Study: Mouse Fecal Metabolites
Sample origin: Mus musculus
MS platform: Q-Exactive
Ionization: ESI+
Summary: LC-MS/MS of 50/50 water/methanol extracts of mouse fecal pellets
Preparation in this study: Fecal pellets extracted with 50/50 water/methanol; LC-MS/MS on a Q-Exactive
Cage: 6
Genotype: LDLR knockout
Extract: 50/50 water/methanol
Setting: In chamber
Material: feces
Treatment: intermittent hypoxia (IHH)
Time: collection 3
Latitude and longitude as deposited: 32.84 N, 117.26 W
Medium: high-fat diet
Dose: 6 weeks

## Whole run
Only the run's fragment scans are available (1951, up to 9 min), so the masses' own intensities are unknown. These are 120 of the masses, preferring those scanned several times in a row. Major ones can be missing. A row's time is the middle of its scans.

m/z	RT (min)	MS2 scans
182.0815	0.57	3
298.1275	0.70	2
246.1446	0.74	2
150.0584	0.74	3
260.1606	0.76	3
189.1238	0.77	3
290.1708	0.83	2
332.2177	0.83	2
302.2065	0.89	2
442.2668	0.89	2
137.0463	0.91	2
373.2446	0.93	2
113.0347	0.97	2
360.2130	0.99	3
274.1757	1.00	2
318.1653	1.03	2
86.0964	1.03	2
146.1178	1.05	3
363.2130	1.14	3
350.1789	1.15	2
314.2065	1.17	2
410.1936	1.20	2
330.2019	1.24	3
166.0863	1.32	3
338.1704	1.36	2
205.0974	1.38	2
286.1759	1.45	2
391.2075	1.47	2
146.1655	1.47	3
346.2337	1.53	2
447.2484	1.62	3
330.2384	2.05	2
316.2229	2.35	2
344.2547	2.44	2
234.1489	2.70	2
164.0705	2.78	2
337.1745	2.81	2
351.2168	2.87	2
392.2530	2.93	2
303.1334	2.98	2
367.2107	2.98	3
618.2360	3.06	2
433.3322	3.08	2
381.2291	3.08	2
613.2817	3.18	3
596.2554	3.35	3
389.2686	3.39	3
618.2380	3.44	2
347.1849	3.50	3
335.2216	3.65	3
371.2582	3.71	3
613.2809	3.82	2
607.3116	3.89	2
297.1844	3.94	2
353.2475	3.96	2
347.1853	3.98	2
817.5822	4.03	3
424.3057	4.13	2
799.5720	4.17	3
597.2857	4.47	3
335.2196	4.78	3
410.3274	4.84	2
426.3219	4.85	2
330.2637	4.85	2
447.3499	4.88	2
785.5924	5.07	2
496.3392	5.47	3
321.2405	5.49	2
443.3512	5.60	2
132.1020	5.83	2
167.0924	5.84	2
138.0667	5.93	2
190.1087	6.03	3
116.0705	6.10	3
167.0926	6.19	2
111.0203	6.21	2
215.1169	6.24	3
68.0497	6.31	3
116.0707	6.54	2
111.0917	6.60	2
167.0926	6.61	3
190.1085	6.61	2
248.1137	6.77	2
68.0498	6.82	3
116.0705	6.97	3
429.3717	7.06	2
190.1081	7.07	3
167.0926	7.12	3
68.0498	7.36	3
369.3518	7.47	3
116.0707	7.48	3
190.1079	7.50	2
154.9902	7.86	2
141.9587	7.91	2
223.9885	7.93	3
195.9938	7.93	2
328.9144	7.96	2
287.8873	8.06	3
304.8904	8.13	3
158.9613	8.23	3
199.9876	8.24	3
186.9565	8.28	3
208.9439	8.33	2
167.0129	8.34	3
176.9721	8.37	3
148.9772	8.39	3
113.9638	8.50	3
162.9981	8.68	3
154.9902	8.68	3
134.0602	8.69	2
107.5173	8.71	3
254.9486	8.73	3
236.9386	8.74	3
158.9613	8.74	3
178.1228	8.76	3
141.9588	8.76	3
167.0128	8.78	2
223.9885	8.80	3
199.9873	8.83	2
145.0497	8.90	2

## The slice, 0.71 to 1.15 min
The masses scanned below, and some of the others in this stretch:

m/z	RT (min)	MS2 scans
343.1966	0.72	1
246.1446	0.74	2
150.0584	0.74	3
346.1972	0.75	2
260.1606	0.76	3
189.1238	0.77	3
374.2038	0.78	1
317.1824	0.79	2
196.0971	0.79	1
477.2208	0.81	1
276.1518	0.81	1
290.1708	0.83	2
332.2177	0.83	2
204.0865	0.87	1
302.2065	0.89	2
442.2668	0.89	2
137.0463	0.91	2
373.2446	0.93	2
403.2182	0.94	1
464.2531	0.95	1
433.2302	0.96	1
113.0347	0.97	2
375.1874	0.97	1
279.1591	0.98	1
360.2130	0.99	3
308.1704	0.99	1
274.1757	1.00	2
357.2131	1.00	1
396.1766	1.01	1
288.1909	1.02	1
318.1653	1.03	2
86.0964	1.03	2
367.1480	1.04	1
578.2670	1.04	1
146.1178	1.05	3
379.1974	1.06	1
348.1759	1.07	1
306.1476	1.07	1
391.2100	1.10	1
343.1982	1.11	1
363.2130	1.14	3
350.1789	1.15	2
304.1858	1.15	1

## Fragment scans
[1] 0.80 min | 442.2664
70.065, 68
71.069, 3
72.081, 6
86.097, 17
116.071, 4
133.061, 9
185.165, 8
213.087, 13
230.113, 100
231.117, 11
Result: Likely formula C20H35N5O6 ([M+H]+, ion C20H36N5O6+). (p = 1.00).
Peak assignments: 230.113 = C9H16N3O4+; 213.087 = C9H13N2O4+; 185.165 = C10H21N2O+; 133.061 = C4H9N2O3+; 86.097 = C5H12N+; 72.081 = C4H10N+; 70.065 = C4H8N+
Chance of each structure for C20H35N5O6 [M+H]+: 7% CC(C)CC(N)C(=O)NC(C(=O)N1CCCC1C(=O)NC(CC(N)=O)C(=O)O)C(C)C (in silico); 4% CCC(C)C(N)C(=O)NC(C(=O)N1CCCC1C(=O)NC(CC(N)=O)C(=O)O)C(C)C (in silico); 89% other

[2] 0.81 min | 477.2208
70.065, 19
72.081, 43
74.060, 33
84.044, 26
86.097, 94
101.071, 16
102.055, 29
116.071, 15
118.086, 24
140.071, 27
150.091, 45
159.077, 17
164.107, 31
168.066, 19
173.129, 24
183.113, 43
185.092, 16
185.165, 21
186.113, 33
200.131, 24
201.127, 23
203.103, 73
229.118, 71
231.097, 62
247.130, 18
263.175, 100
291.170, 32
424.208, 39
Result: Likely formula C19H32N4O10 ([M+H]+, ion C19H33N4O10+). (p = 0.96). Class: Polypeptides.
Peak assignments: 291.170 = C16H23N2O3+ loss of C3H10N2O7; 263.175 = C15H23N2O2+; 247.130 = C10H19N2O5+; 231.097 = C9H15N2O5+; 229.118 = C10H17N2O4+; 203.103 = C8H15N2O4+; 201.127 = C14H17O+; 200.131 = C13H16N2+•; 186.113 = C9H16NO3+; 185.165 = C10H21N2O+; 185.092 = C8H13N2O3+; 183.113 = C9H15N2O2+; 173.129 = C8H17N2O2+; 168.066 = C8H10NO3+; 164.107 = C10H14NO+; 159.077 = C6H11N2O3+; 150.091 = C9H12NO+; 140.071 = C7H10NO2+; 118.086 = C5H12NO2+; 116.071 = C5H10NO2+; 102.055 = C4H8NO2+; 101.071 = C4H9N2O+; 86.097 = C5H12N+; 84.044 = C4H6NO+; 74.060 = C3H8NO+; 72.081 = C4H10N+; 70.065 = C4H8N+
Chance of each structure for C19H32N4O10 [M+H]+: 14% CC(C)C(NC(=O)C(CCC(=O)O)NC(=O)C(CCC(=O)O)NC(=O)C(N)C(C)O)C(=O)O (in silico); 86% other

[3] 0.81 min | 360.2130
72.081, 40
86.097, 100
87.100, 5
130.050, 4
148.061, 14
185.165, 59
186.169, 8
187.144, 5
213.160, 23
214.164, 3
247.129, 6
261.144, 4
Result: Likely formula C16H29N3O6 ([M+H]+, ion C16H30N3O6+). (p = 0.96). Class: Polypeptides.
Peak assignments: 247.129 = C10H19N2O5+ loss of C6H11NO; 213.160 = C11H21N2O2+ loss of C5H9NO4; 187.144 = C9H19N2O2+ loss of C7H11NO4; 185.165 = C10H21N2O+ loss of C6H9NO5; 148.061 = C5H10NO4+; 130.050 = C5H8NO3+; 86.097 = C5H12N+; 72.081 = C4H10N+
Chance of each structure for C16H29N3O6 [M+H]+: 48% Ile-Val-Glu, CCC(C)C(N)C(=O)NC(C(=O)NC(CCC(=O)O)C(=O)O)C(C)C; 6% Leu-Val-Glu, CC(C)CC(N)C(=O)NC(C(=O)NC(CCC(=O)O)C(=O)O)C(C)C; 4% Val-Ile-Glu, CCC(C)C(NC(=O)C(N)C(C)C)C(=O)NC(CCC(=O)O)C(=O)O; 42% other

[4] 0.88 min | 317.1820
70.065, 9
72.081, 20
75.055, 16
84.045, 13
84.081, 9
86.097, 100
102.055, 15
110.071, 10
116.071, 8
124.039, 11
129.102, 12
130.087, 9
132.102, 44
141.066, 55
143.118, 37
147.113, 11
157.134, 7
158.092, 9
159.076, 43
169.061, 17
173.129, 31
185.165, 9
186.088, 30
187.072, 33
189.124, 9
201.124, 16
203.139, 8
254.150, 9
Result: Likely formula C13H24N4O5 ([M+H]+, ion C13H25N4O5+). (p = 0.98).
Peak assignments: 254.150 = C12H20N3O3+ loss of CH5NO2; 203.139 = C9H19N2O3+ loss of C4H6N2O2; 201.124 = C9H17N2O3+ loss of C4H8N2O2; 189.124 = C8H17N2O3+ loss of C5H8N2O2; 187.072 = C7H11N2O4+ loss of C6H14N2O; 186.088 = C7H12N3O3+ loss of C6H13NO2; 185.165 = C10H21N2O+ loss of C3H4N2O4; 173.129 = C8H17N2O2+ loss of C5H8N2O3; 169.061 = C7H9N2O3+ loss of C6H16N2O2; 159.076 = C6H11N2O3+ loss of C7H14N2O2; 158.092 = C6H12N3O2+ loss of C7H13NO3; 157.134 = C8H17N2O+ loss of C5H8N2O4; 147.113 = C6H15N2O2+ loss of C7H10N2O3; 143.118 = C7H15N2O+ loss of C6H10N2O4; 141.066 = C6H9N2O2+ loss of C7H16N2O3; 132.102 = C6H14NO2+ loss of C7H11N3O3; 130.087 = C6H12NO2+ loss of C7H13N3O3; 129.102 = C6H13N2O+ loss of C7H12N2O4; 124.039 = C6H6NO2+ loss of C7H19N3O3; 116.071 = C5H10NO2+; 110.071 = C5H8N3+; 102.055 = C4H8NO2+; 86.097 = C5H12N+; 84.081 = C5H10N+; 84.045 = C4H6NO+; 75.055 = C2H7N2O+; 72.081 = C4H10N+; 70.065 = C4H8N+
Chance of each structure for C13H24N4O5 [M+H]+: 5% Gln-Gly-Leu, CC(C)CC(NC(=O)CNC(=O)C(N)CCC(N)=O)C(=O)O; 5% Gln-Gly-Ile, CCC(C)C(NC(=O)CNC(=O)C(N)CCC(N)=O)C(=O)O; 90% other

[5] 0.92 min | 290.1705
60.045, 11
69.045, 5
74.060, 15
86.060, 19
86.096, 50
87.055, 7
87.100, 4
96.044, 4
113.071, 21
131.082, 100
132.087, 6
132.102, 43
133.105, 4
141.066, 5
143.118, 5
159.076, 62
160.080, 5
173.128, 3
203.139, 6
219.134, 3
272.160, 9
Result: Likely formula C12H23N3O5 ([M+H]+, ion C12H24N3O5+). (p = 0.99).
Peak assignments: 272.160 = C12H22N3O4+ loss of H2O; 203.139 = C9H19N2O3+ loss of C3H5NO2; 159.076 = C6H11N2O3+ loss of C6H13NO2; 143.118 = C7H15N2O+ loss of C5H9NO4; 141.066 = C6H9N2O2+ loss of C6H15NO3; 132.102 = C6H14NO2+ loss of C6H10N2O3; 131.082 = C5H11N2O2+ loss of C7H13NO3; 113.071 = C5H9N2O+ loss of C7H15NO4; 87.055 = C3H7N2O+; 86.096 = C5H12N+; 86.060 = C4H8NO+; 74.060 = C3H8NO+; 69.045 = C3H5N2+; 60.045 = C2H6NO+
Chance of each structure for C12H23N3O5 [M+H]+: 12% Gly-Thr-Leu, CC(C)CC(NC(=O)C(NC(=O)CN)C(C)O)C(=O)O; 3% Ser-Ala-Leu, CC(C)CC(NC(=O)C(C)NC(=O)C(N)CO)C(=O)O; 85% other

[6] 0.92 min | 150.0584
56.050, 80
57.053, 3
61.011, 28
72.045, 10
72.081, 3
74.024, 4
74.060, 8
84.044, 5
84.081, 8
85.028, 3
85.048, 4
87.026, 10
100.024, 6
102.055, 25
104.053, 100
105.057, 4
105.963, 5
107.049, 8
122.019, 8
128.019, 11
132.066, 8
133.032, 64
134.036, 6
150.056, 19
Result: [M+H]+ of C5H11NO2S. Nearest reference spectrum Methionine, CSCCC(N)C(=O)O; the fit is partial, so an isomer is as likely.
Peak assignments: 133.032 = C5H9O2S+ loss of NH3; 104.053 = C4H10NS+ loss of CH2O2; 102.055 = C4H8NO2+ loss of CH4S; 87.026 = C4H7S+ loss of CH5NO2; 85.028 = C4H5O2+; 84.044 = C4H6NO+; 74.060 = C3H8NO+ loss of C2H4OS; 74.024 = C2H4NO2+ loss of C3H8S; 61.011 = C2H5S+ loss of C3H7NO2; 56.050 = C3H6N+ loss of C2H6O2S

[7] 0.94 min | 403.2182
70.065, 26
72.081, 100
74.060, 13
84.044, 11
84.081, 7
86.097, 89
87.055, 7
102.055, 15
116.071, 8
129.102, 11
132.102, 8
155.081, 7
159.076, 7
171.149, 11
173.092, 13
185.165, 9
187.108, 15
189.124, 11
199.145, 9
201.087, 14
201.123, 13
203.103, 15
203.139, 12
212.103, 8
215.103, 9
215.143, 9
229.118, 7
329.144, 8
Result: Likely formula C17H30N4O7 ([M+H]+, ion C17H31N4O7+). (p = 0.96).
Peak assignments: 329.144 = C13H21N4O6+ loss of C4H10O; 229.118 = C10H17N2O4+ loss of C7H14N2O3; 215.143 = C15H19O+; 215.103 = C9H15N2O4+ loss of C8H16N2O3; 212.103 = C9H14N3O3+ loss of C8H17NO4; 203.139 = C9H19N2O3+; 203.103 = C8H15N2O4+; 201.123 = C9H17N2O3+; 201.087 = C8H13N2O4+; 199.145 = C10H19N2O2+; 189.124 = C8H17N2O3+; 187.108 = C8H15N2O3+; 185.165 = C10H21N2O+; 173.092 = C7H13N2O3+; 171.149 = C9H19N2O+; 159.076 = C6H11N2O3+; 155.081 = C7H11N2O2+; 132.102 = C6H14NO2+; 129.102 = C6H13N2O+; 116.071 = C5H10NO2+; 102.055 = C4H8NO2+; 87.055 = C3H7N2O+; 86.097 = C5H12N+; 84.081 = C5H10N+; 84.044 = C4H6NO+; 74.060 = C3H8NO+; 72.081 = C4H10N+; 70.065 = C4H8N+

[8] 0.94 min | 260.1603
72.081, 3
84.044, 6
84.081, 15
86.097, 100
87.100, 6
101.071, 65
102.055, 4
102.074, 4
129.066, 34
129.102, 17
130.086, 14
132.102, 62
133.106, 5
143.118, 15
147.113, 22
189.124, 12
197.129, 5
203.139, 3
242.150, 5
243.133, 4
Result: Likely formula C11H21N3O4 ([M+H]+, ion C11H22N3O4+). (p = 0.98). Class: Carboxylic acids and derivatives.
Peak assignments: 243.133 = C11H19N2O4+ loss of NH3; 242.150 = C11H20N3O3+ loss of H2O; 197.129 = C10H17N2O2+ loss of CH5NO2; 189.124 = C8H17N2O3+ loss of C3H5NO; 147.113 = C6H15N2O2+ loss of C5H7NO2; 143.118 = C7H15N2O+ loss of C4H7NO3; 132.102 = C6H14NO2+ loss of C5H8N2O2; 130.086 = C6H12NO2+ loss of C5H10N2O2; 129.102 = C6H13N2O+ loss of C5H9NO3; 129.066 = C5H9N2O2+ loss of C6H13NO2; 101.071 = C4H9N2O+ loss of C7H13NO3; 86.097 = C5H12N+ loss of C6H10N2O4; 84.081 = C5H10N+ loss of C6H12N2O4; 84.044 = C4H6NO+ loss of C7H16N2O3

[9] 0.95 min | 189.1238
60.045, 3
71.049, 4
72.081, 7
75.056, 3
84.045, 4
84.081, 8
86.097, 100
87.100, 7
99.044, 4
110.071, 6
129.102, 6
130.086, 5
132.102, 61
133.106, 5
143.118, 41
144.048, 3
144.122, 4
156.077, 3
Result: Likely formula C8H16N2O3 ([M+H]+, ion C8H17N2O3+). (p = 0.94). Class: Carboxylic acids and derivatives.
Peak assignments: 143.118 = C7H15N2O+ loss of CH2O2; 132.102 = C6H14NO2+ loss of C2H3NO; 130.086 = C6H12NO2+ loss of C2H5NO; 129.102 = C6H13N2O+ loss of C2H4O2; 99.044 = C5H7O2+ loss of C3H10N2O; 86.097 = C5H12N+ loss of C3H5NO3; 84.081 = C5H10N+ loss of C3H7NO3; 72.081 = C4H10N+ loss of C4H7NO3; 71.049 = C4H7O+ loss of C4H10N2O2
Chance of each structure for C8H16N2O3 [M+H]+: 15% Gly-Ile, CCC(C)C(NC(=O)CN)C(=O)O; 12% Gly-Leu, CC(C)CC(NC(=O)CN)C(=O)O; 73% other

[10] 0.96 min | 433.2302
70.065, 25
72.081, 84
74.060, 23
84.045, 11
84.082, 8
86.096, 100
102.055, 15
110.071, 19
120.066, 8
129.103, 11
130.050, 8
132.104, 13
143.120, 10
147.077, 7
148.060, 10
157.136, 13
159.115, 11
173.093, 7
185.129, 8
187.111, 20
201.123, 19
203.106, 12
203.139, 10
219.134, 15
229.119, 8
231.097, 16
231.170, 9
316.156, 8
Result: Likely formula C18H32N4O8 ([M+H]+, ion C18H33N4O8+). (p = 0.96).
Peak assignments: 231.170 = C11H23N2O3+; 231.097 = C9H15N2O5+; 229.119 = C10H17N2O4+; 219.134 = C9H19N2O4+; 203.139 = C9H19N2O3+; 203.106 = C13H15O2+; 201.123 = C9H17N2O3+; 185.129 = C9H17N2O2+; 173.093 = C7H13N2O3+; 148.060 = C5H10NO4+; 147.077 = C5H11N2O3+; 130.050 = C5H8NO3+; 129.103 = C6H13N2O+; 120.066 = C4H10NO3+; 110.071 = C5H8N3+; 102.055 = C4H8NO2+; 86.096 = C5H12N+; 84.082 = C5H10N+; 84.045 = C4H6NO+; 74.060 = C3H8NO+; 72.081 = C4H10N+; 70.065 = C4H8N+

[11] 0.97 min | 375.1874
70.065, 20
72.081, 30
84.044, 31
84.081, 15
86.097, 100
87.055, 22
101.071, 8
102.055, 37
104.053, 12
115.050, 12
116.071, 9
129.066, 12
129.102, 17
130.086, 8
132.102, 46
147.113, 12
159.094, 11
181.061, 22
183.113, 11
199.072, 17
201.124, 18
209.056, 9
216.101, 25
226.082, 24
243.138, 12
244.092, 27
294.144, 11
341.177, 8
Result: Likely formula C15H26N4O7 ([M+H]+, ion C15H27N4O7+). (p = 0.97).
Peak assignments: 294.144 = C14H20N3O4+; 244.092 = C9H14N3O5+ loss of C6H13NO2; 243.138 = C14H17N3O+•; 226.082 = C9H12N3O4+ loss of C6H15NO3; 216.101 = C13H14NO2+; 201.124 = C9H17N2O3+ loss of C6H10N2O4; 199.072 = C8H11N2O4+ loss of C7H16N2O3; 183.113 = C9H15N2O2+ loss of C6H12N2O5; 181.061 = C8H9N2O3+ loss of C7H18N2O4; 147.113 = C6H15N2O2+; 132.102 = C6H14NO2+; 130.086 = C6H12NO2+; 129.102 = C6H13N2O+; 129.066 = C5H9N2O2+; 116.071 = C5H10NO2+; 115.050 = C4H7N2O2+; 102.055 = C4H8NO2+; 101.071 = C4H9N2O+; 87.055 = C3H7N2O+; 86.097 = C5H12N+; 84.081 = C5H10N+; 84.044 = C4H6NO+; 72.081 = C4H10N+; 70.065 = C4H8N+
Chance of each structure for C15H26N4O7 [M+H]+: 9% Asn-Glu-Ile, CCC(C)C(NC(=O)C(CCC(=O)O)NC(=O)C(N)CC(N)=O)C(=O)O; 6% Asn-Glu-Leu, CC(C)CC(NC(=O)C(CCC(=O)O)NC(=O)C(N)CC(N)=O)C(=O)O; 85% other

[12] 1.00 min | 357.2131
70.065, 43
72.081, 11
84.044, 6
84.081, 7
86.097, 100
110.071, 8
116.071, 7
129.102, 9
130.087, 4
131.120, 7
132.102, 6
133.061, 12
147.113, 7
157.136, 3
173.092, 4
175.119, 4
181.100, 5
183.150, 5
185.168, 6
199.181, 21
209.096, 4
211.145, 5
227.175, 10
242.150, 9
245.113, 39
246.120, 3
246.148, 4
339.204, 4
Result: Likely formula C16H28N4O5 ([M+H]+, ion C16H29N4O5+). (p = 0.97).
Peak assignments: 246.148 = C15H20NO2+; 245.113 = C10H17N2O5+ loss of C6H12N2; 242.150 = C11H20N3O3+ loss of C5H9NO2; 227.175 = C12H23N2O2+ loss of C4H6N2O3; 211.145 = C11H19N2O2+ loss of C5H10N2O3; 199.181 = C11H23N2O+ loss of C5H6N2O4; 183.150 = C10H19N2O+ loss of C6H10N2O4; 147.113 = C6H15N2O2+; 133.061 = C4H9N2O3+; 132.102 = C6H14NO2+; 130.087 = C6H12NO2+; 129.102 = C6H13N2O+; 116.071 = C5H10NO2+; 110.071 = C5H8N3+; 86.097 = C5H12N+; 84.081 = C5H10N+; 84.044 = C4H6NO+; 72.081 = C4H10N+; 70.065 = C4H8N+

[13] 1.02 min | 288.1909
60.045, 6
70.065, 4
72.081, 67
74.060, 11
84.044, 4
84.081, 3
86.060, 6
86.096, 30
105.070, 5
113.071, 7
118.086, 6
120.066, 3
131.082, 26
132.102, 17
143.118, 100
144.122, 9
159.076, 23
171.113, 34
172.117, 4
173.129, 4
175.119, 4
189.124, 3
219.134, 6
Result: Likely formula C13H25N3O4 ([M+H]+, ion C13H26N3O4+). (p = 1.00).
Peak assignments: 219.134 = C9H19N2O4+ loss of C4H7N; 171.113 = C8H15N2O2+ loss of C5H11NO2; 159.076 = C6H11N2O3+ loss of C7H15NO; 143.118 = C7H15N2O+ loss of C6H11NO3; 132.102 = C6H14NO2+ loss of C7H12N2O2; 131.082 = C5H11N2O2+ loss of C8H15NO2; 118.086 = C5H12NO2+ loss of C8H14N2O2; 113.071 = C5H9N2O+ loss of C8H17NO3; 105.070 = C8H9+; 86.096 = C5H12N+; 86.060 = C4H8NO+; 74.060 = C3H8NO+; 72.081 = C4H10N+; 60.045 = C2H6NO+
Chance of each structure for C13H25N3O4 [M+H]+: 35% Ala-Val-Val, CC(N)C(=O)NC(C(=O)NC(C(=O)O)C(C)C)C(C)C; 4% Val-Ala-Val, CC(NC(=O)C(N)C(C)C)C(=O)NC(C(=O)O)C(C)C; 61% other

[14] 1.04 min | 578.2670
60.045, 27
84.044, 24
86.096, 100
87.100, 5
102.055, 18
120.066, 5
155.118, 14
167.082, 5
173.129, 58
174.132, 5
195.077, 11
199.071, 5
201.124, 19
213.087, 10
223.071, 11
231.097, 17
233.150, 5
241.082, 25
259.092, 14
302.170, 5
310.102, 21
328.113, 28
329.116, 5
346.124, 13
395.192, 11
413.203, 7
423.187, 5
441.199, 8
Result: Likely formula C23H39N5O12 ([M+H]+, ion C23H40N5O12+). (p = 0.95). Class: Polypeptides.
Peak assignments: 423.187 = C18H31O11+ loss of C5H9N5O; 346.124 = C13H20N3O8+; 328.113 = C13H18N3O7+; 310.102 = C13H16N3O6+; 302.170 = C13H24N3O5+; 259.092 = C10H15N2O6+; 241.082 = C10H13N2O5+; 233.150 = C10H21N2O4+; 231.097 = C9H15N2O5+; 223.071 = C10H11N2O4+; 213.087 = C9H13N2O4+; 201.124 = C9H17N2O3+; 199.071 = C8H11N2O4+; 195.077 = C9H11N2O3+; 173.129 = C8H17N2O2+; 167.082 = C8H11N2O2+; 155.118 = C8H15N2O+; 120.066 = C4H10NO3+; 102.055 = C4H8NO2+; 86.096 = C5H12N+; 84.044 = C4H6NO+; 60.045 = C2H6NO+
Chance of each structure for C23H39N5O12 [M+H]+: 10% CCC(C)C(NC(=O)C(CO)NC(=O)C(CCC(=O)O)NC(=O)C(N)CCC(=O)O)C(=O)NC(C(=O)O)C(C)O (in silico); 90% other

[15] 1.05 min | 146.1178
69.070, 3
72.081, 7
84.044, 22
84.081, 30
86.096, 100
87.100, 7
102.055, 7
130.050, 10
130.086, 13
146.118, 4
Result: The ion is C7H16NO2+. (p = 1.00). Class: Carboxylic acids and derivatives.
Peak assignments: 146.118 = precursor; 130.086 = C6H12NO2+ loss of CH4; 102.055 = C4H8NO2+ loss of C3H8; 86.096 = C5H12N+ loss of C2H4O2; 84.081 = C5H10N+ loss of C2H6O2; 84.044 = C4H6NO+; 72.081 = C4H10N+ loss of C3H6O2

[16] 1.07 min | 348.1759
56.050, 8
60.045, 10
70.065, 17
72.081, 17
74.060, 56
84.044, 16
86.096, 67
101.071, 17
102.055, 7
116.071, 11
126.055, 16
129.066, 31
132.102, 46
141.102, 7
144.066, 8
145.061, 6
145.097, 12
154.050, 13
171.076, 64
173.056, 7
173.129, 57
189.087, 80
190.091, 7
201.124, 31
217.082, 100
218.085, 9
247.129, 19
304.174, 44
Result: Likely formula C14H25N3O7 ([M+H]+, ion C14H26N3O7+). (p = 0.99).
Peak assignments: 247.129 = C10H19N2O5+ loss of C4H7NO2; 217.082 = C8H13N2O5+ loss of C6H13NO2; 201.124 = C9H17N2O3+ loss of C5H9NO4; 189.087 = C7H13N2O4+ loss of C7H13NO3; 173.129 = C8H17N2O2+ loss of C6H9NO5; 173.056 = C6H9N2O4+ loss of C8H17NO3; 171.076 = C7H11N2O3+ loss of C7H15NO4; 154.050 = C7H8NO3+ loss of C7H18N2O4; 145.097 = C6H13N2O2+; 145.061 = C5H9N2O3+; 144.066 = C6H10NO3+; 141.102 = C7H13N2O+; 132.102 = C6H14NO2+; 129.066 = C5H9N2O2+; 126.055 = C6H8NO2+; 116.071 = C5H10NO2+; 102.055 = C4H8NO2+; 101.071 = C4H9N2O+; 86.096 = C5H12N+; 84.044 = C4H6NO+; 74.060 = C3H8NO+; 72.081 = C4H10N+; 70.065 = C4H8N+; 60.045 = C2H6NO+; 56.050 = C3H6N+

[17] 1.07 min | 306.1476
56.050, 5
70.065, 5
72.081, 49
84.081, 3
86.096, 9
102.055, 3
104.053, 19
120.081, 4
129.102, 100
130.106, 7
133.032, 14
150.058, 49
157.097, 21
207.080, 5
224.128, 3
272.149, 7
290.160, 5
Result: Likely formula C12H23N3O4S ([M+H]+, ion C12H24N3O4S+). (p = 0.99). Class: Carboxylic acids and derivatives.
Peak assignments: 207.080 = C7H15N2O3S+ loss of C5H9NO; 157.097 = C7H13N2O2+ loss of C5H11NO2S; 150.058 = C5H12NO2S+ loss of C7H12N2O2; 133.032 = C5H9O2S+ loss of C7H15N3O2; 129.102 = C6H13N2O+ loss of C6H11NO3S; 120.081 = C8H10N+; 104.053 = C4H10NS+; 86.096 = C5H12N+; 72.081 = C4H10N+; 70.065 = C4H8N+; 56.050 = C3H6N+
Chance of each structure for C12H23N3O4S [M+H]+: 23% Val-Gly-Met, CSCCC(NC(=O)CNC(=O)C(N)C(C)C)C(=O)O; 10% Gly-Val-Met, CSCCC(NC(=O)C(NC(=O)CN)C(C)C)C(=O)O; 67% other

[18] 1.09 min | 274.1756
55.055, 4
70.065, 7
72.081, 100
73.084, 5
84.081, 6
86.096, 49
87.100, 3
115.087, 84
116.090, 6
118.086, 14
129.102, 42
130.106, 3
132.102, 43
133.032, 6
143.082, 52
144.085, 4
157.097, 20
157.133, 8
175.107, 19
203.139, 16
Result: Likely formula C12H23N3O4 ([M+H]+, ion C12H24N3O4+). (p = 1.00).
Peak assignments: 203.139 = C9H19N2O3+ loss of C3H5NO; 175.107 = C7H15N2O3+ loss of C5H9NO; 157.133 = C8H17N2O+ loss of C4H7NO3; 157.097 = C7H13N2O2+ loss of C5H11NO2; 143.082 = C6H11N2O2+ loss of C6H13NO2; 132.102 = C6H14NO2+ loss of C6H10N2O2; 129.102 = C6H13N2O+ loss of C6H11NO3; 118.086 = C5H12NO2+ loss of C7H12N2O2; 115.087 = C5H11N2O+ loss of C7H13NO3; 86.096 = C5H12N+ loss of C7H12N2O4; 84.081 = C5H10N+ loss of C7H14N2O4; 72.081 = C4H10N+; 70.065 = C4H8N+; 55.055 = C4H7+

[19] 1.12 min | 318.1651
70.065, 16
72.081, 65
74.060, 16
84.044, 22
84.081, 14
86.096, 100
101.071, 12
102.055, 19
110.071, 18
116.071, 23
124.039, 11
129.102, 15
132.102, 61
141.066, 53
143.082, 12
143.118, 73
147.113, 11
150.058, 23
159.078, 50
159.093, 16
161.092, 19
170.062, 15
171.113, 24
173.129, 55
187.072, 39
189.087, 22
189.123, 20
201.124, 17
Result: Likely formula C13H23N3O6 ([M+H]+, ion C13H24N3O6+). (p = 0.99).
Peak assignments: 201.124 = C9H17N2O3+ loss of C4H7NO3; 189.123 = C8H17N2O3+ loss of C5H7NO3; 189.087 = C7H13N2O4+ loss of C6H11NO2; 187.072 = C7H11N2O4+ loss of C6H13NO2; 173.129 = C8H17N2O2+ loss of C5H7NO4; 171.113 = C8H15N2O2+ loss of C5H9NO4; 161.092 = C6H13N2O3+ loss of C7H11NO3; 159.078 = C9H9N3+•; 147.113 = C6H15N2O2+ loss of C7H9NO4; 143.118 = C7H15N2O+ loss of C6H9NO5; 143.082 = C6H11N2O2+ loss of C7H13NO4; 141.066 = C6H9N2O2+ loss of C7H15NO4; 132.102 = C6H14NO2+ loss of C7H10N2O4; 129.102 = C6H13N2O+ loss of C7H11NO5; 124.039 = C6H6NO2+ loss of C7H18N2O4; 116.071 = C5H10NO2+; 110.071 = C5H8N3+; 102.055 = C4H8NO2+; 101.071 = C4H9N2O+; 86.096 = C5H12N+; 84.081 = C5H10N+; 84.044 = C4H6NO+; 74.060 = C3H8NO+; 72.081 = C4H10N+; 70.065 = C4H8N+

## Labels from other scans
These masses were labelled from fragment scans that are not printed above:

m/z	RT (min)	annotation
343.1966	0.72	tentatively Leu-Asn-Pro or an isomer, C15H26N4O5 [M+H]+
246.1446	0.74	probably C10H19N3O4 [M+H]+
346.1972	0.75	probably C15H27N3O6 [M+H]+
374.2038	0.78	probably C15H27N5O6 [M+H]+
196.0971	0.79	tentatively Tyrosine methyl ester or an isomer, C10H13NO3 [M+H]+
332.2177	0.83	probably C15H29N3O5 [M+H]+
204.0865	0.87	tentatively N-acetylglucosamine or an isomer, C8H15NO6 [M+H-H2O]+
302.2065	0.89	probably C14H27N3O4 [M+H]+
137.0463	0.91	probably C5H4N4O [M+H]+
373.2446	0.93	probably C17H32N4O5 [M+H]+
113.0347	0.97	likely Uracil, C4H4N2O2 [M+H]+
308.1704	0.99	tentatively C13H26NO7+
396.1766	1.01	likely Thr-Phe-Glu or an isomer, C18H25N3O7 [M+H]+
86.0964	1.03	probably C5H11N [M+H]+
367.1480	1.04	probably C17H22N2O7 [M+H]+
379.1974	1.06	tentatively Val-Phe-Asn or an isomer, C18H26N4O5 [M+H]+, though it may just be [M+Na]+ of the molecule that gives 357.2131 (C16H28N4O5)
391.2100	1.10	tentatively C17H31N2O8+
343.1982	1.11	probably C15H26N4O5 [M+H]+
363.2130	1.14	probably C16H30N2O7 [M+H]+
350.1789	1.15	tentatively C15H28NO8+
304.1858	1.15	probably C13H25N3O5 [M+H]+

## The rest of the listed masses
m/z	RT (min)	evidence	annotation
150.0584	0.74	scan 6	tentatively Methionine or an isomer, C5H11NO2S [M+H]+
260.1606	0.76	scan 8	probably C11H21N3O4 [M+H]+
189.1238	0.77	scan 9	probably C8H16N2O3 [M+H]+
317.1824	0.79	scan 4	probably C13H24N4O5 [M+H]+
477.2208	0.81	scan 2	probably C19H32N4O10 [M+H]+
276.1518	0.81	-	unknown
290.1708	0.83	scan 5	probably C12H23N3O5 [M+H]+
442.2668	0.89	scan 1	probably C20H35N5O6 [M+H]+
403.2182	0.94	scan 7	probably C17H30N4O7 [M+H]+
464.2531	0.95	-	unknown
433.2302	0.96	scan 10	probably C18H32N4O8 [M+H]+
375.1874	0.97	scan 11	probably C15H26N4O7 [M+H]+
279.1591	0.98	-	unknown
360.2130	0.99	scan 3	probably C16H29N3O6 [M+H]+
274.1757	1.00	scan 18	probably C12H23N3O4 [M+H]+
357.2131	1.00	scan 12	probably C16H28N4O5 [M+H]+
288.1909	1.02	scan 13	probably C13H25N3O4 [M+H]+
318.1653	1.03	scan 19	probably C13H23N3O6 [M+H]+
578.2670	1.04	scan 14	probably C23H39N5O12 [M+H]+
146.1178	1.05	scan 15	C7H16NO2+
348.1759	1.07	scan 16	probably C14H25N3O7 [M+H]+
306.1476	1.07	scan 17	probably C12H23N3O4S [M+H]+